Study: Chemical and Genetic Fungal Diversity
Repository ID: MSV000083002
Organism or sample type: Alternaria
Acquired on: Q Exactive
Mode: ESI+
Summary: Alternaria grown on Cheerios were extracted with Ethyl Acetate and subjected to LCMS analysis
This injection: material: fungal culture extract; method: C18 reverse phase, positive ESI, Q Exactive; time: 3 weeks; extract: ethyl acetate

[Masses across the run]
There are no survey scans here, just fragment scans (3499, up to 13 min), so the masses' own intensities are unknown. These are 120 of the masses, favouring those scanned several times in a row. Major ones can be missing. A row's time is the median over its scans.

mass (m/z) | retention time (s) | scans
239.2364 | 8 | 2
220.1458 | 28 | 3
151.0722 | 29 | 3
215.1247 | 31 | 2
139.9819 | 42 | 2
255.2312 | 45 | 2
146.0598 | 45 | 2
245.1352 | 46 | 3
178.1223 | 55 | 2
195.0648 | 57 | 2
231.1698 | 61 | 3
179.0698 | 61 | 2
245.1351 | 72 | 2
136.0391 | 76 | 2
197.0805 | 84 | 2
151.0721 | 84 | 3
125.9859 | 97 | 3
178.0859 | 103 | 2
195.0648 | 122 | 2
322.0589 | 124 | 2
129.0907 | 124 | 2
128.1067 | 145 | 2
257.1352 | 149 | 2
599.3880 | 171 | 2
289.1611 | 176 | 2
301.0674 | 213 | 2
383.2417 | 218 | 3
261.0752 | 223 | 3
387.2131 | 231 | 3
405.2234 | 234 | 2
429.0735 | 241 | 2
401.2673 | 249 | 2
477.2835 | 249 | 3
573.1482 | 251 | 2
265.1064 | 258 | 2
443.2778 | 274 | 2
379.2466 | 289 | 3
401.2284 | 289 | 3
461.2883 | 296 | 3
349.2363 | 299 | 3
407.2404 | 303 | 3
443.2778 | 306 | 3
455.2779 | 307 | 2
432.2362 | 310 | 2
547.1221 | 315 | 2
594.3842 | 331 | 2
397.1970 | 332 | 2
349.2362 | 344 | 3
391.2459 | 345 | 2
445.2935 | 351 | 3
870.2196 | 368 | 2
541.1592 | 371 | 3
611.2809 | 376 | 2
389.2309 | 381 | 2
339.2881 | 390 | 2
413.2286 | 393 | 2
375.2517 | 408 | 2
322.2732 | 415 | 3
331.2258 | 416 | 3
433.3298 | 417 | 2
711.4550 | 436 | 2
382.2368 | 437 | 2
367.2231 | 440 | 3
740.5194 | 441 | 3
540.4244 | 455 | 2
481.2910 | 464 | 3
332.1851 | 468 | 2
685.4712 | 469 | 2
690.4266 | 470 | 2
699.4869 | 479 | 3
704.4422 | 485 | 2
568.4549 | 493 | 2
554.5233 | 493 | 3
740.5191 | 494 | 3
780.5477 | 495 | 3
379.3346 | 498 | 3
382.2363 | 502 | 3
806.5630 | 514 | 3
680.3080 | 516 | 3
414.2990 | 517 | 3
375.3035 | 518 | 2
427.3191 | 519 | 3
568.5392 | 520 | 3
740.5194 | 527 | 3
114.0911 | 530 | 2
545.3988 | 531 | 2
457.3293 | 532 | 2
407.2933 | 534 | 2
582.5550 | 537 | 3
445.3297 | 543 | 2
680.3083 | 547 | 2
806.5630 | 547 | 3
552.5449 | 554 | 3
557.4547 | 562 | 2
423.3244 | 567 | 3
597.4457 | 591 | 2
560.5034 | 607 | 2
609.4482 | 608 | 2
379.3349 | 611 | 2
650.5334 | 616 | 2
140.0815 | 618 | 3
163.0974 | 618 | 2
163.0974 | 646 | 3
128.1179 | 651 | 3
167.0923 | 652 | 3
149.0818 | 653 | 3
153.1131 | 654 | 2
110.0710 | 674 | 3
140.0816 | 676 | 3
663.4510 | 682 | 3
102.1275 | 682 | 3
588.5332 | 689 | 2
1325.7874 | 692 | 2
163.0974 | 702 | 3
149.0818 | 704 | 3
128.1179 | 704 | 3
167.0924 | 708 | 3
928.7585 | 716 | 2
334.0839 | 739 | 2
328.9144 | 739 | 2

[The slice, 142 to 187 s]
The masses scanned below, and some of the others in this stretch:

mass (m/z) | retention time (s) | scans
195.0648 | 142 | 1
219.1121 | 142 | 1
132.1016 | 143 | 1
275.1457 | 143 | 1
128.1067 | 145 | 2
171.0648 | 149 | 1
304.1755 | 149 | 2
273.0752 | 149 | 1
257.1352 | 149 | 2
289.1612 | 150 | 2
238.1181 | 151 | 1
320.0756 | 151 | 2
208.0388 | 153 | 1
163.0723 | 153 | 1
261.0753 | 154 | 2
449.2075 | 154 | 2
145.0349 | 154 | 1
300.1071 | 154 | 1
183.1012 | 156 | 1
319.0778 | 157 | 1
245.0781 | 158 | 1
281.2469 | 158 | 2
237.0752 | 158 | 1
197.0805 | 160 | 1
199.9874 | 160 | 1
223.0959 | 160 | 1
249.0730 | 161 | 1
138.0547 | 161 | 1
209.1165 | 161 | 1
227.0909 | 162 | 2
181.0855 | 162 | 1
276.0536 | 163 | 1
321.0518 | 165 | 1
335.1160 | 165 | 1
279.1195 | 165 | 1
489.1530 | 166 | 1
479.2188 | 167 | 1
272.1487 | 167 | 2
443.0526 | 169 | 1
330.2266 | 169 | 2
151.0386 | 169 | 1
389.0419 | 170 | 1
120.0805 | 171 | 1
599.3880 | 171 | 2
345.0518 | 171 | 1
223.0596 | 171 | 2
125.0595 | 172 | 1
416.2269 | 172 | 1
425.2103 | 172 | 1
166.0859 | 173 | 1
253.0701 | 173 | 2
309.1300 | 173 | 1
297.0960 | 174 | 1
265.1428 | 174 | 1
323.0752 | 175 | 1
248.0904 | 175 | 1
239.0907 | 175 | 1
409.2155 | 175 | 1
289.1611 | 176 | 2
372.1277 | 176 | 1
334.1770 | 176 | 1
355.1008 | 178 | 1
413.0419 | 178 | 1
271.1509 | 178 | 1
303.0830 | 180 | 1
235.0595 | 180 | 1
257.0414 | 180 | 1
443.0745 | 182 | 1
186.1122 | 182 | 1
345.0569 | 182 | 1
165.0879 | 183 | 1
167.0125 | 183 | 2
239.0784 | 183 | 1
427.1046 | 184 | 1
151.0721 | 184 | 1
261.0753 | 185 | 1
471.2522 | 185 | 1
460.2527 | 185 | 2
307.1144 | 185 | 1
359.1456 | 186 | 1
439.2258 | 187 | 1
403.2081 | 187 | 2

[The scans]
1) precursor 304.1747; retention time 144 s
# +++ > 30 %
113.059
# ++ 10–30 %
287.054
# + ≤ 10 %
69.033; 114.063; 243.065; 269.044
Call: [M+NH4]+ of C14H22O6; best candidate, uncertain: C=C(C)C(=O)OCCOCCOCCOC(=O)C(=C)C. Estimated probability 0.64. Likely class: Carboxylic acids and derivatives.
Possible structures for C14H22O6 [M+NH4]+ (probability): C=C(C)C(=O)OCCOCCOCCOC(=O)C(=C)C, p=0.64 | something else, p=0.36
Fragment ions: 113.059 = C6H9O2+ loss of C8H17NO4

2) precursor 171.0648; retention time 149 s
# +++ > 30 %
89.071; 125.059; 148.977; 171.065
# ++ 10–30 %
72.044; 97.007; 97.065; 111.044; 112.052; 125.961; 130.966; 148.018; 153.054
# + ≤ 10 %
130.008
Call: C8H11O4+; most likely C8H10O4 as [M+H]+. No structure assigned.

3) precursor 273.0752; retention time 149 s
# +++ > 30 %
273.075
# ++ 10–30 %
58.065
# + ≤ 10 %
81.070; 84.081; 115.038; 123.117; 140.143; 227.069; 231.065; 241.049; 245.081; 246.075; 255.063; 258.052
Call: Ion formula probably C15H13O5+.

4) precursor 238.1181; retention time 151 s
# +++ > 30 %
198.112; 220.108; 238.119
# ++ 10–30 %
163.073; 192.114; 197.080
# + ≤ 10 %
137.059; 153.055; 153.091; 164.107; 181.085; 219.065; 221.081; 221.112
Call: Ion formula probably C11H16N3O3+. This scan alone may not settle the call. Estimated probability 0.76.
Fragment ions: 137.059 = C8H9O2+ loss of C3H7N3O | 153.055 = C8H9O3+ loss of C3H7N3 | 153.091 = C9H13O2+ loss of C2H3N3O | 164.107 = C10H14NO+ loss of CH2N2O2 | 181.085 = C10H13O3+ loss of CH3N3 | 198.112 = C10H16NO3+ loss of CN2 | 220.108 = C11H14N3O2+ loss of H2O | 238.119 = C11H16N3O3+ precursor

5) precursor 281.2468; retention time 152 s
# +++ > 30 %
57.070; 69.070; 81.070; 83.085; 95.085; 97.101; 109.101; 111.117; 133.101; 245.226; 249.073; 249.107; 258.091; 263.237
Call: Ion formula C18H33O2+; adduct and structure open. Estimated probability 1.00. Likely class: Fatty Acyls.
Fragment ions: 57.070 = C4H9+ | 69.070 = C5H9+ | 81.070 = C6H9+ | 83.085 = C6H11+ loss of C12H22O2 | 95.085 = C7H11+ loss of C11H22O2 | 97.101 = C7H13+ loss of C11H20O2 | 109.101 = C8H13+ loss of C10H20O2 | 111.117 = C8H15+ loss of C10H18O2 | 133.101 = C10H13+ | 245.226 = C18H29+ loss of 2 H2O | 263.237 = C18H31O+ loss of H2O

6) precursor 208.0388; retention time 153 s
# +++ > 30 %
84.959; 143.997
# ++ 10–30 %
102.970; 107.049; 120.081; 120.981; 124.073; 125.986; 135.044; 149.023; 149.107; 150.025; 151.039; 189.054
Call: Reads as calcium adduct ion (CaC7H10N3O2+). This scan alone may not settle the call. Estimated probability 0.79.

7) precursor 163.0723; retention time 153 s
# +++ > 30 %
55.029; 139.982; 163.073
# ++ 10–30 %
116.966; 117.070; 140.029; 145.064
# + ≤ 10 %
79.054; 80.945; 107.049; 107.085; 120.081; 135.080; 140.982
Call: Ion formula C8H12NaO2+; adduct and structure open. This ion alone may not settle the call. Much of the strong signal is not assigned to this ion.

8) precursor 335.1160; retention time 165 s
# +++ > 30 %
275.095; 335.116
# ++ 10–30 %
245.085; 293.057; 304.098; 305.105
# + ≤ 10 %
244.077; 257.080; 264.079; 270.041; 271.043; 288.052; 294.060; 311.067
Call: Tentative formulas, best first: C15H19N4O3S+ 0.19. Neutral losses: CH2O to 305.105, C2H4O2 to 275.095.

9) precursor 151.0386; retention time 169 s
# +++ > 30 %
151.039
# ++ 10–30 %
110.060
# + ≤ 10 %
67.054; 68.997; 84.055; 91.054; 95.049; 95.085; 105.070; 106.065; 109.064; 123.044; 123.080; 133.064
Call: Ion formula C8H7O3+; adduct and structure open. This ion alone may not settle the call.

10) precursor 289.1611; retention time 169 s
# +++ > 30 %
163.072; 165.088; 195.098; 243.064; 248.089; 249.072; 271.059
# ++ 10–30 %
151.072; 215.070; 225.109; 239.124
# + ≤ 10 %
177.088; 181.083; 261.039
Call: C10H21N6O4+; most likely C10H20N6O4 as [M+H]+. No structure assigned.

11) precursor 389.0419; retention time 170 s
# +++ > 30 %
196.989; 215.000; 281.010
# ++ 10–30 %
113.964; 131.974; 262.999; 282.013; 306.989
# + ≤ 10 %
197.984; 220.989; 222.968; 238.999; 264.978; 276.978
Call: Reads as iron adduct ion (FeC16H17N2O6+). Estimated probability 0.89.

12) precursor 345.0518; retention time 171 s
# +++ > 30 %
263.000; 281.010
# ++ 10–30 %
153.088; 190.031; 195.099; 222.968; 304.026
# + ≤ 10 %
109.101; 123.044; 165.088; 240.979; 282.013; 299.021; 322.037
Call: Low-mass fragments fit 123.044 C7H7O2+, 109.101 C8H13+.

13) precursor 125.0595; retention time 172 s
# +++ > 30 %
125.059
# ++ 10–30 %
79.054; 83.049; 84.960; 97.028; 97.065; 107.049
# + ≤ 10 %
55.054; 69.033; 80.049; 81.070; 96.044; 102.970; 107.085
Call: Neutral losses: H2O to 107.049, CO to 97.065, C2H4 to 97.028, CH2O2 to 79.054. Low-mass fragments fit 107.049 C7H7O+, 97.065 C6H9O+, 97.028 C5H5O2+, 96.044 C5H6NO+, 83.049 C5H7O+, 81.070 C6H9+, 80.049 C5H6N+, 79.054 C6H7+, 69.033 C4H5O+, 55.054 C4H7+.

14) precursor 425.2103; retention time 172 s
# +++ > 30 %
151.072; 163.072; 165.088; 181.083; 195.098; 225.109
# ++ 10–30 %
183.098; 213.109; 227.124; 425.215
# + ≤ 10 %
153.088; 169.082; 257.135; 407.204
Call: No confident match or formula.

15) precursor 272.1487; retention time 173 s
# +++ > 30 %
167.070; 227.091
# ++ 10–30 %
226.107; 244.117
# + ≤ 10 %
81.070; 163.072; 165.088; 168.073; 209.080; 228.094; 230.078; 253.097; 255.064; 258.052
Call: Ion formula probably C13H22NO5+. Estimated probability 0.51.
Fragment ions: 167.070 = C9H11O3+ loss of C4H11NO2 | 209.080 = C11H13O4+ | 226.107 = C11H16NO4+ loss of C2H6O | 227.091 = C11H15O5+ loss of C2H7N | 244.117 = C11H18NO5+ loss of C2H4

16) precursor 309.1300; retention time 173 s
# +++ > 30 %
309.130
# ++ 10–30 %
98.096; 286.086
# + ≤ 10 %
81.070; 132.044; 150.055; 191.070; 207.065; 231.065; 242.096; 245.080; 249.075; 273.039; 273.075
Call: Ion formula probably C14H22NaO6+. This ion alone may not settle the call.

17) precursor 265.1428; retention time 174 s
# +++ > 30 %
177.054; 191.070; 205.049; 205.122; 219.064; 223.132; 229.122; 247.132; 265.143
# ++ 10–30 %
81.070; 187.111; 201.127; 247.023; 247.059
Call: C15H21O4+; most likely C15H20O4 as [M+H]+. No structure assigned. Estimated probability 0.88.
Fragment ions: 81.070 = C6H9+ loss of C9H12O4 | 177.054 = C10H9O3+ loss of C5H12O | 187.111 = C13H15O+ loss of C2H6O3 | 191.070 = C11H11O3+ loss of C4H10O | 201.127 = C14H17O+ loss of CH2O2 + H2O | 205.122 = C13H17O2+ loss of C2H4O2 | 223.132 = C13H19O3+ loss of C2H2O | 229.122 = C15H17O2+ loss of 2 H2O | 247.132 = C15H19O3+ loss of H2O | 265.143 = C15H21O4+ precursor

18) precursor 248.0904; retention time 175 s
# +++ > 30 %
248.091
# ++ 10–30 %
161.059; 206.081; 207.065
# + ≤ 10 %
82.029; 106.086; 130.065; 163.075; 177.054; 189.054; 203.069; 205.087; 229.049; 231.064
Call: Ion formula probably C13H14NO4+. This scan alone may not settle the call. Estimated probability 0.85.
Fragment ions: 82.029 = C4H4NO+ loss of C9H10O3 | 130.065 = C9H8N+ loss of C4H6O4 | 161.059 = C10H9O2+ loss of C3H5NO2 | 163.075 = C10H11O2+ loss of C3H3NO2 | 177.054 = C10H9O3+ loss of C3H5NO | 189.054 = C11H9O3+ loss of C2H5NO | 206.081 = C11H12NO3+ loss of C2H2O | 207.065 = C11H11O4+ loss of C2H3N | 231.064 = C13H11O4+ loss of NH3 | 248.091 = C13H14NO4+ precursor

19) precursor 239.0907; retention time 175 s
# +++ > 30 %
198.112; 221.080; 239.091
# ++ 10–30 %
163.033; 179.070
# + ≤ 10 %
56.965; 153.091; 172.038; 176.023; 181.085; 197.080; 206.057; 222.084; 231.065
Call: C12H15O5+; most likely C12H14O5 as [M+H]+. No structure assigned. This scan alone may not settle the call. Estimated probability 0.82.
Fragment ions: 153.091 = C9H13O2+ loss of C3H2O3 | 179.070 = C10H11O3+ loss of C2H4O2 | 181.085 = C10H13O3+ loss of C2H2O2 | 197.080 = C10H13O4+ loss of C2H2O | 221.080 = C12H13O4+ loss of H2O | 239.091 = C12H15O5+ precursor

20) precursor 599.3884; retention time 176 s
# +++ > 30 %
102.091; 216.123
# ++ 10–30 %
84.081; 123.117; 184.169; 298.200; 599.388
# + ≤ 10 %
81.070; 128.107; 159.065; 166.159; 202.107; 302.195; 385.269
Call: Tentative formulas, best first: C31H55N2O9+ 0.65. Assuming C31H55N2O9+: fragments: 385.269 C20H37N2O5+, 302.195 C15H28NO5+, 298.200 C16H28NO4+, 216.123 C10H18NO4+, 202.107 C9H16NO4+, 184.169 C11H22NO+, 166.159 C11H20N+, 159.065 C7H11O4+, 128.107 C7H14NO+, 123.117 C9H15+, 102.091 C5H12NO+, 84.081 C5H10N+, 81.070 C6H9+.

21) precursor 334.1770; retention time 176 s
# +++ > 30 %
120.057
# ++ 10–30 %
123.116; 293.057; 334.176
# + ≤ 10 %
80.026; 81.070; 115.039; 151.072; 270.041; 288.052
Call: Tentative formulas, best first: C15H29NO5P+ 0.32. Low-mass fragments fit 123.116 C9H15+.

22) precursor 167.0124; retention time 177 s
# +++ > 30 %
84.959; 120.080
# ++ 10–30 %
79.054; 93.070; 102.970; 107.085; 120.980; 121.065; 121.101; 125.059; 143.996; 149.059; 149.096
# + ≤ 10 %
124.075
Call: Reads as calcium adduct ion (CaC5H7N2O2+). This scan alone may not settle the call. Estimated probability 0.84.

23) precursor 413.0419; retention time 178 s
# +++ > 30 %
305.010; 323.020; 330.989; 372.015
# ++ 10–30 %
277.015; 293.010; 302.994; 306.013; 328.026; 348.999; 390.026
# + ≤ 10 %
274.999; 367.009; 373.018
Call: Reads as iron adduct ion (FeC18H17N2O6+). Estimated probability 0.66.

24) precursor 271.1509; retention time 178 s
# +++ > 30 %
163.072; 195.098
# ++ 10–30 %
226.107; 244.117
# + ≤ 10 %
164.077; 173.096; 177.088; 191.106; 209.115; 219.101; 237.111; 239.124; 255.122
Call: Ion formula probably C10H19N6O3+. This ion alone may not settle the call. Much of the strong signal is not assigned to this ion.

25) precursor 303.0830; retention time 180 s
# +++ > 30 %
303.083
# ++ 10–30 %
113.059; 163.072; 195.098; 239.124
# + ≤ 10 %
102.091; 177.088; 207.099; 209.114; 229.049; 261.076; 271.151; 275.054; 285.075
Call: C14H16NaO6+; most likely C14H16O6 as [M+Na]+. No structure assigned. Estimated probability 0.81.
Fragment ions: 113.059 = C6H9O2+ loss of C8H7NaO4 | 163.072 = C8H12NaO2+ loss of C6H4O4 | 261.076 = C14H13O5+ | 303.083 = C14H16NaO6+ precursor

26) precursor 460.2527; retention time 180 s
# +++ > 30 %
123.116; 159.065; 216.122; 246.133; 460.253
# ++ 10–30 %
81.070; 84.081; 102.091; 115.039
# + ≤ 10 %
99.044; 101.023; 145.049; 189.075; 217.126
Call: Ion formula probably C22H38NO9+. Estimated probability 0.87.
Fragment ions: 81.070 = C6H9+ | 84.081 = C5H10N+ | 99.044 = C5H7O2+ | 101.023 = C4H5O3+ | 102.091 = C5H12NO+ | 115.039 = C5H7O3+ | 123.116 = C9H15+ | 145.049 = C6H9O4+ | 159.065 = C7H11O4+ | 189.075 = C8H13O5+ | 216.122 = C10H18NO4+ | 246.133 = C11H20NO5+ | 460.253 = C22H38NO9+ precursor

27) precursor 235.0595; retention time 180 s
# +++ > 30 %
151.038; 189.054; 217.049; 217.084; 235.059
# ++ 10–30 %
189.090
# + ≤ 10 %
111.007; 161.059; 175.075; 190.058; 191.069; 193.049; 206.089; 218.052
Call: C12H11O5+; most likely C12H10O5 as [M+H]+. No structure assigned. Estimated probability 0.85.
Possible structures for C12H10O5 [M+H]+ (probability): 6-(2,4-dihydroxy-6-methylphenyl)-4-hydroxypyran-2-one, Cc1cc(O)cc(O)c1-c1cc(O)cc(=O)o1, p=0.37 | 3-acetyl-4,7-dihydroxy-5-methylchromen-2-one, CC(=O)c1c(O)c2c(C)cc(O)cc2oc1=O, p=0.12 | 6-[(3,5-dihydroxyphenyl)methyl]-4-hydroxypyran-2-one, O=c1cc(O)cc(Cc2cc(O)cc(O)c2)o1, p=0.03 | something else, p=0.48
Fragment ions: 111.007 = C5H3O3+ loss of C7H8O2 | 151.038 = C8H7O3+ loss of C4H4O2 | 161.059 = C10H9O2+ loss of C2H2O3 | 189.054 = C11H9O3+ loss of CH2O2 | 191.069 = C11H11O3+ loss of CO2 | 193.049 = C10H9O4+ loss of C2H2O | 217.049 = C12H9O4+ loss of H2O | 235.059 = C12H11O5+ precursor

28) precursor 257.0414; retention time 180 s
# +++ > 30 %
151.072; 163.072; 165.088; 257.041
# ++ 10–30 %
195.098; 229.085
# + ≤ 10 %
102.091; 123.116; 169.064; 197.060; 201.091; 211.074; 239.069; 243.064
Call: Elutes with scan 27, and together they fit one molecule, C12H10O5, as [M+H]+ there and [M+Na]+ here. The ion is then C12H10NaO5+.

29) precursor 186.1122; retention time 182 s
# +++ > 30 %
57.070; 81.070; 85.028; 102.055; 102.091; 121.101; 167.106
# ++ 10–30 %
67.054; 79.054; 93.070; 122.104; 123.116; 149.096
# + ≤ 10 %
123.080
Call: C9H16NO3+; most likely C9H15NO3 as [M+H]+. No structure assigned. Estimated probability 0.82.
Possible structures for C9H15NO3 [M+H]+ (probability): CC(=O)CC(=O)NC(=O)CC(C)C (in silico), p=0.07 | 2-methyl-N-(3-oxobutanoyl)butanamide, CCC(C)C(=O)NC(=O)CC(C)=O, p=0.06 | N-(3-oxobutanoyl)pentanamide, CCCCC(=O)NC(=O)CC(C)=O, p=0.04 | something else, p=0.83
Fragment ions: 57.070 = C4H9+ loss of C5H7NO3 | 67.054 = C5H7+ loss of C4H9NO3 | 79.054 = C6H7+ loss of C3H9NO3 | 81.070 = C6H9+ loss of C3H7NO3 | 85.028 = C4H5O2+ loss of C5H11NO | 93.070 = C7H9+ loss of C2H7NO3 | 102.055 = C4H8NO2+ loss of C5H8O | 102.091 = C5H12NO+ loss of C4H4O2 | 123.080 = C8H11O+ loss of CH5NO2

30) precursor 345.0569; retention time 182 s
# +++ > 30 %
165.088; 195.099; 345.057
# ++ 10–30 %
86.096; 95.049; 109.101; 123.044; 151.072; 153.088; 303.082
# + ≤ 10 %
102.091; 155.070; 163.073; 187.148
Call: Low-mass fragments fit 155.070 C8H11O3+, 123.044 C7H7O2+, 109.101 C8H13+, 102.091 C5H12NO+, 95.049 C6H7O+, 86.096 C5H12N+. Often a marker: 86.096 (leucine or isoleucine immonium); isomers are possible.

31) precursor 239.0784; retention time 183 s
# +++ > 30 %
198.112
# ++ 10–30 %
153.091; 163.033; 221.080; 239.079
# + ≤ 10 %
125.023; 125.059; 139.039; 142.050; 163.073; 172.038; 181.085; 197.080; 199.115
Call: Ion formula probably C12H12N2NaO2+. This ion alone may not settle the call. Much of the strong signal is not assigned to this ion.

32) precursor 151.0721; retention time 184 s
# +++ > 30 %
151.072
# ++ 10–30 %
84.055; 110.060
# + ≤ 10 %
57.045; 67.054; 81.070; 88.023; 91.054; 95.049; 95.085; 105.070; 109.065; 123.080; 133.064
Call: Low-mass fragments fit 110.060 C6H8NO+, 109.065 C7H9O+, 95.085 C7H11+, 95.049 C6H7O+, 84.055 C3H6N3+, 81.070 C6H9+, 67.054 C5H7+, 57.045 C2H5N2+.

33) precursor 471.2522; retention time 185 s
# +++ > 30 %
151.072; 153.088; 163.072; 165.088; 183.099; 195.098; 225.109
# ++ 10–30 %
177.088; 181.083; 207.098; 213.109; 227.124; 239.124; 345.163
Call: No confident match or formula.

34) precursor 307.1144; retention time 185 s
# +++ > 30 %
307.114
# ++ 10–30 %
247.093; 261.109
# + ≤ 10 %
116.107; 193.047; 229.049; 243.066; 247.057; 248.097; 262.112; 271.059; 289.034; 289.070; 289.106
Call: C14H20NaO6+; most likely C14H20O6 as [M+Na]+. No structure assigned. Estimated probability 0.88.
Fragment ions: 193.047 = C8H10NaO4+ loss of C6H10O2 | 247.057 = C11H12NaO5+ loss of C3H8O | 247.093 = C12H16NaO4+ loss of C2H4O2 | 261.109 = C13H18NaO4+ loss of CH2O2 | 307.114 = C14H20NaO6+ precursor

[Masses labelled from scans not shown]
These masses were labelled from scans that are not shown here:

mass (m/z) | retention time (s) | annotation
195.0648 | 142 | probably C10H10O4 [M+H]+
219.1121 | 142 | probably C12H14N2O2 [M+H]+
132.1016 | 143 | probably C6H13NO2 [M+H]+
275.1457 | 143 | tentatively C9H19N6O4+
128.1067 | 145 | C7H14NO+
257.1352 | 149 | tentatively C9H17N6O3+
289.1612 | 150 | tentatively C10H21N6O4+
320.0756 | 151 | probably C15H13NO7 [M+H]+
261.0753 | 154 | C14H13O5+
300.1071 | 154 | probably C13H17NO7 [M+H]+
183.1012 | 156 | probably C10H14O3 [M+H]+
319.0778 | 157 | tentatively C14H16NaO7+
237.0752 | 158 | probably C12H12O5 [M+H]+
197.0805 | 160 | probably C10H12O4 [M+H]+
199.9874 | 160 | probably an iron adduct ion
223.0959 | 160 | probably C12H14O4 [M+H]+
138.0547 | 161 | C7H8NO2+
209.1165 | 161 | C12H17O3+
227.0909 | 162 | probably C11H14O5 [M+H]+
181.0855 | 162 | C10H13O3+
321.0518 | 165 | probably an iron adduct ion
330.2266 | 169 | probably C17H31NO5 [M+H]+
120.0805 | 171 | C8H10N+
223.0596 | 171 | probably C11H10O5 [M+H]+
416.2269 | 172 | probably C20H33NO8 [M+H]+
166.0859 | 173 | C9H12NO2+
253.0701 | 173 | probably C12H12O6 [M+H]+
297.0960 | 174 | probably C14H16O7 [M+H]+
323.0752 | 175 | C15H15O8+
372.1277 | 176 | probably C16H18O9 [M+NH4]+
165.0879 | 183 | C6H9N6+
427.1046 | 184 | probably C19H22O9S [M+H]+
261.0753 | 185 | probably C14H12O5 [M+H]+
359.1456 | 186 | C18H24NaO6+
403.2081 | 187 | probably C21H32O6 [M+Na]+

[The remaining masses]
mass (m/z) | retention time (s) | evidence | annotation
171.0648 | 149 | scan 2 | probably C8H10O4 [M+H]+
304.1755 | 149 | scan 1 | tentatively C=C(C)C(=O)OCCOCCOCCOC(=O)C(=C)C, C14H22O6 [M+NH4]+, usually a lab contaminant
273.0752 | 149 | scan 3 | tentatively C15H13O5+
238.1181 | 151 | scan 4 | tentatively C11H16N3O3+
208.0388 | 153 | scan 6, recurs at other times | probably a calcium adduct ion (perhaps background, or a peak's tail)
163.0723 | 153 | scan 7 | probably C8H12NaO2+ (the spectrum may be mixed)
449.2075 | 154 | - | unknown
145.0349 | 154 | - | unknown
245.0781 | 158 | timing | probably [M+Na]+ of the molecule that gives 223.0959 (C12H14O4)
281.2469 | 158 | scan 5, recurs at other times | C18H33O2+ (perhaps background, or a peak's tail)
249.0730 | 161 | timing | probably [M+Na]+ of the molecule that gives 227.0909 (C11H14O5)
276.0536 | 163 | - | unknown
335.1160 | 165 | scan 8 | unknown
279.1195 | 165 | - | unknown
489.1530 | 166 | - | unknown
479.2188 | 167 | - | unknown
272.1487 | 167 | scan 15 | tentatively C13H22NO5+
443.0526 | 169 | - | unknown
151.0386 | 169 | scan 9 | probably C8H7O3+
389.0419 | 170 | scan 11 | probably an iron adduct ion
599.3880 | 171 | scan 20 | unknown
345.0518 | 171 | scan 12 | unknown
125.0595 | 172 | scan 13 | unknown
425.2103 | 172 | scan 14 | unknown
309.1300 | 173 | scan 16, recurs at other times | tentatively C14H22NaO6+ (perhaps background, or a peak's tail)
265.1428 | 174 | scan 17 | probably C15H20O4 [M+H]+
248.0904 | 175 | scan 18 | tentatively C13H14NO4+
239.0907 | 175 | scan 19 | probably C12H14O5 [M+H]+
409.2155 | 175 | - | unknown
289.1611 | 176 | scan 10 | probably C10H20N6O4 [M+H]+
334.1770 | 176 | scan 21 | unknown
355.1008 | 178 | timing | probably [M+H]+ of the molecule that gives 372.1277 (C16H18O9)
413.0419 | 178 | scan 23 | probably an iron adduct ion
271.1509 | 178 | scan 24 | tentatively C10H19N6O3+ (the spectrum may be mixed)
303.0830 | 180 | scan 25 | probably C14H16O6 [M+Na]+
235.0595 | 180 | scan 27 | probably C12H10O5 [M+H]+
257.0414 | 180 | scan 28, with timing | probably [M+Na]+ of the molecule that gives 235.0595 (C12H10O5)
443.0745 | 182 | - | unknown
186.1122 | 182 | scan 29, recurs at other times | probably C9H15NO3 [M+H]+ (perhaps background, or a peak's tail)
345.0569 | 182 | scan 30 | unknown
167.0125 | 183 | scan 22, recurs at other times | probably a calcium adduct ion (perhaps background, or a peak's tail)
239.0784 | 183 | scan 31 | tentatively C12H12N2NaO2+ (the spectrum may be mixed)
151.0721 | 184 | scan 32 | unknown
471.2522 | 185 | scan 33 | unknown
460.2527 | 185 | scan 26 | tentatively C22H38NO9+
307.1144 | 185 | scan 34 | probably C14H20O6 [M+Na]+
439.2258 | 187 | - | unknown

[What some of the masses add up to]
- At 160 s, 2 masses probably come from one molecule, C12H14O4: 223.0959 [M+H]+ and 245.0781 [M+Na]+.
- At 162 s, 2 masses probably come from one molecule, C11H14O5: 227.0909 [M+H]+ and 249.0730 [M+Na]+.
- At 176 s, 2 masses probably come from one molecule, C16H18O9: 372.1277 [M+NH4]+ and 355.1008 [M+H]+.
- At 180 s, 2 masses probably come from one molecule, C12H10O5: 235.0595 [M+H]+ and 257.0414 [M+Na]+.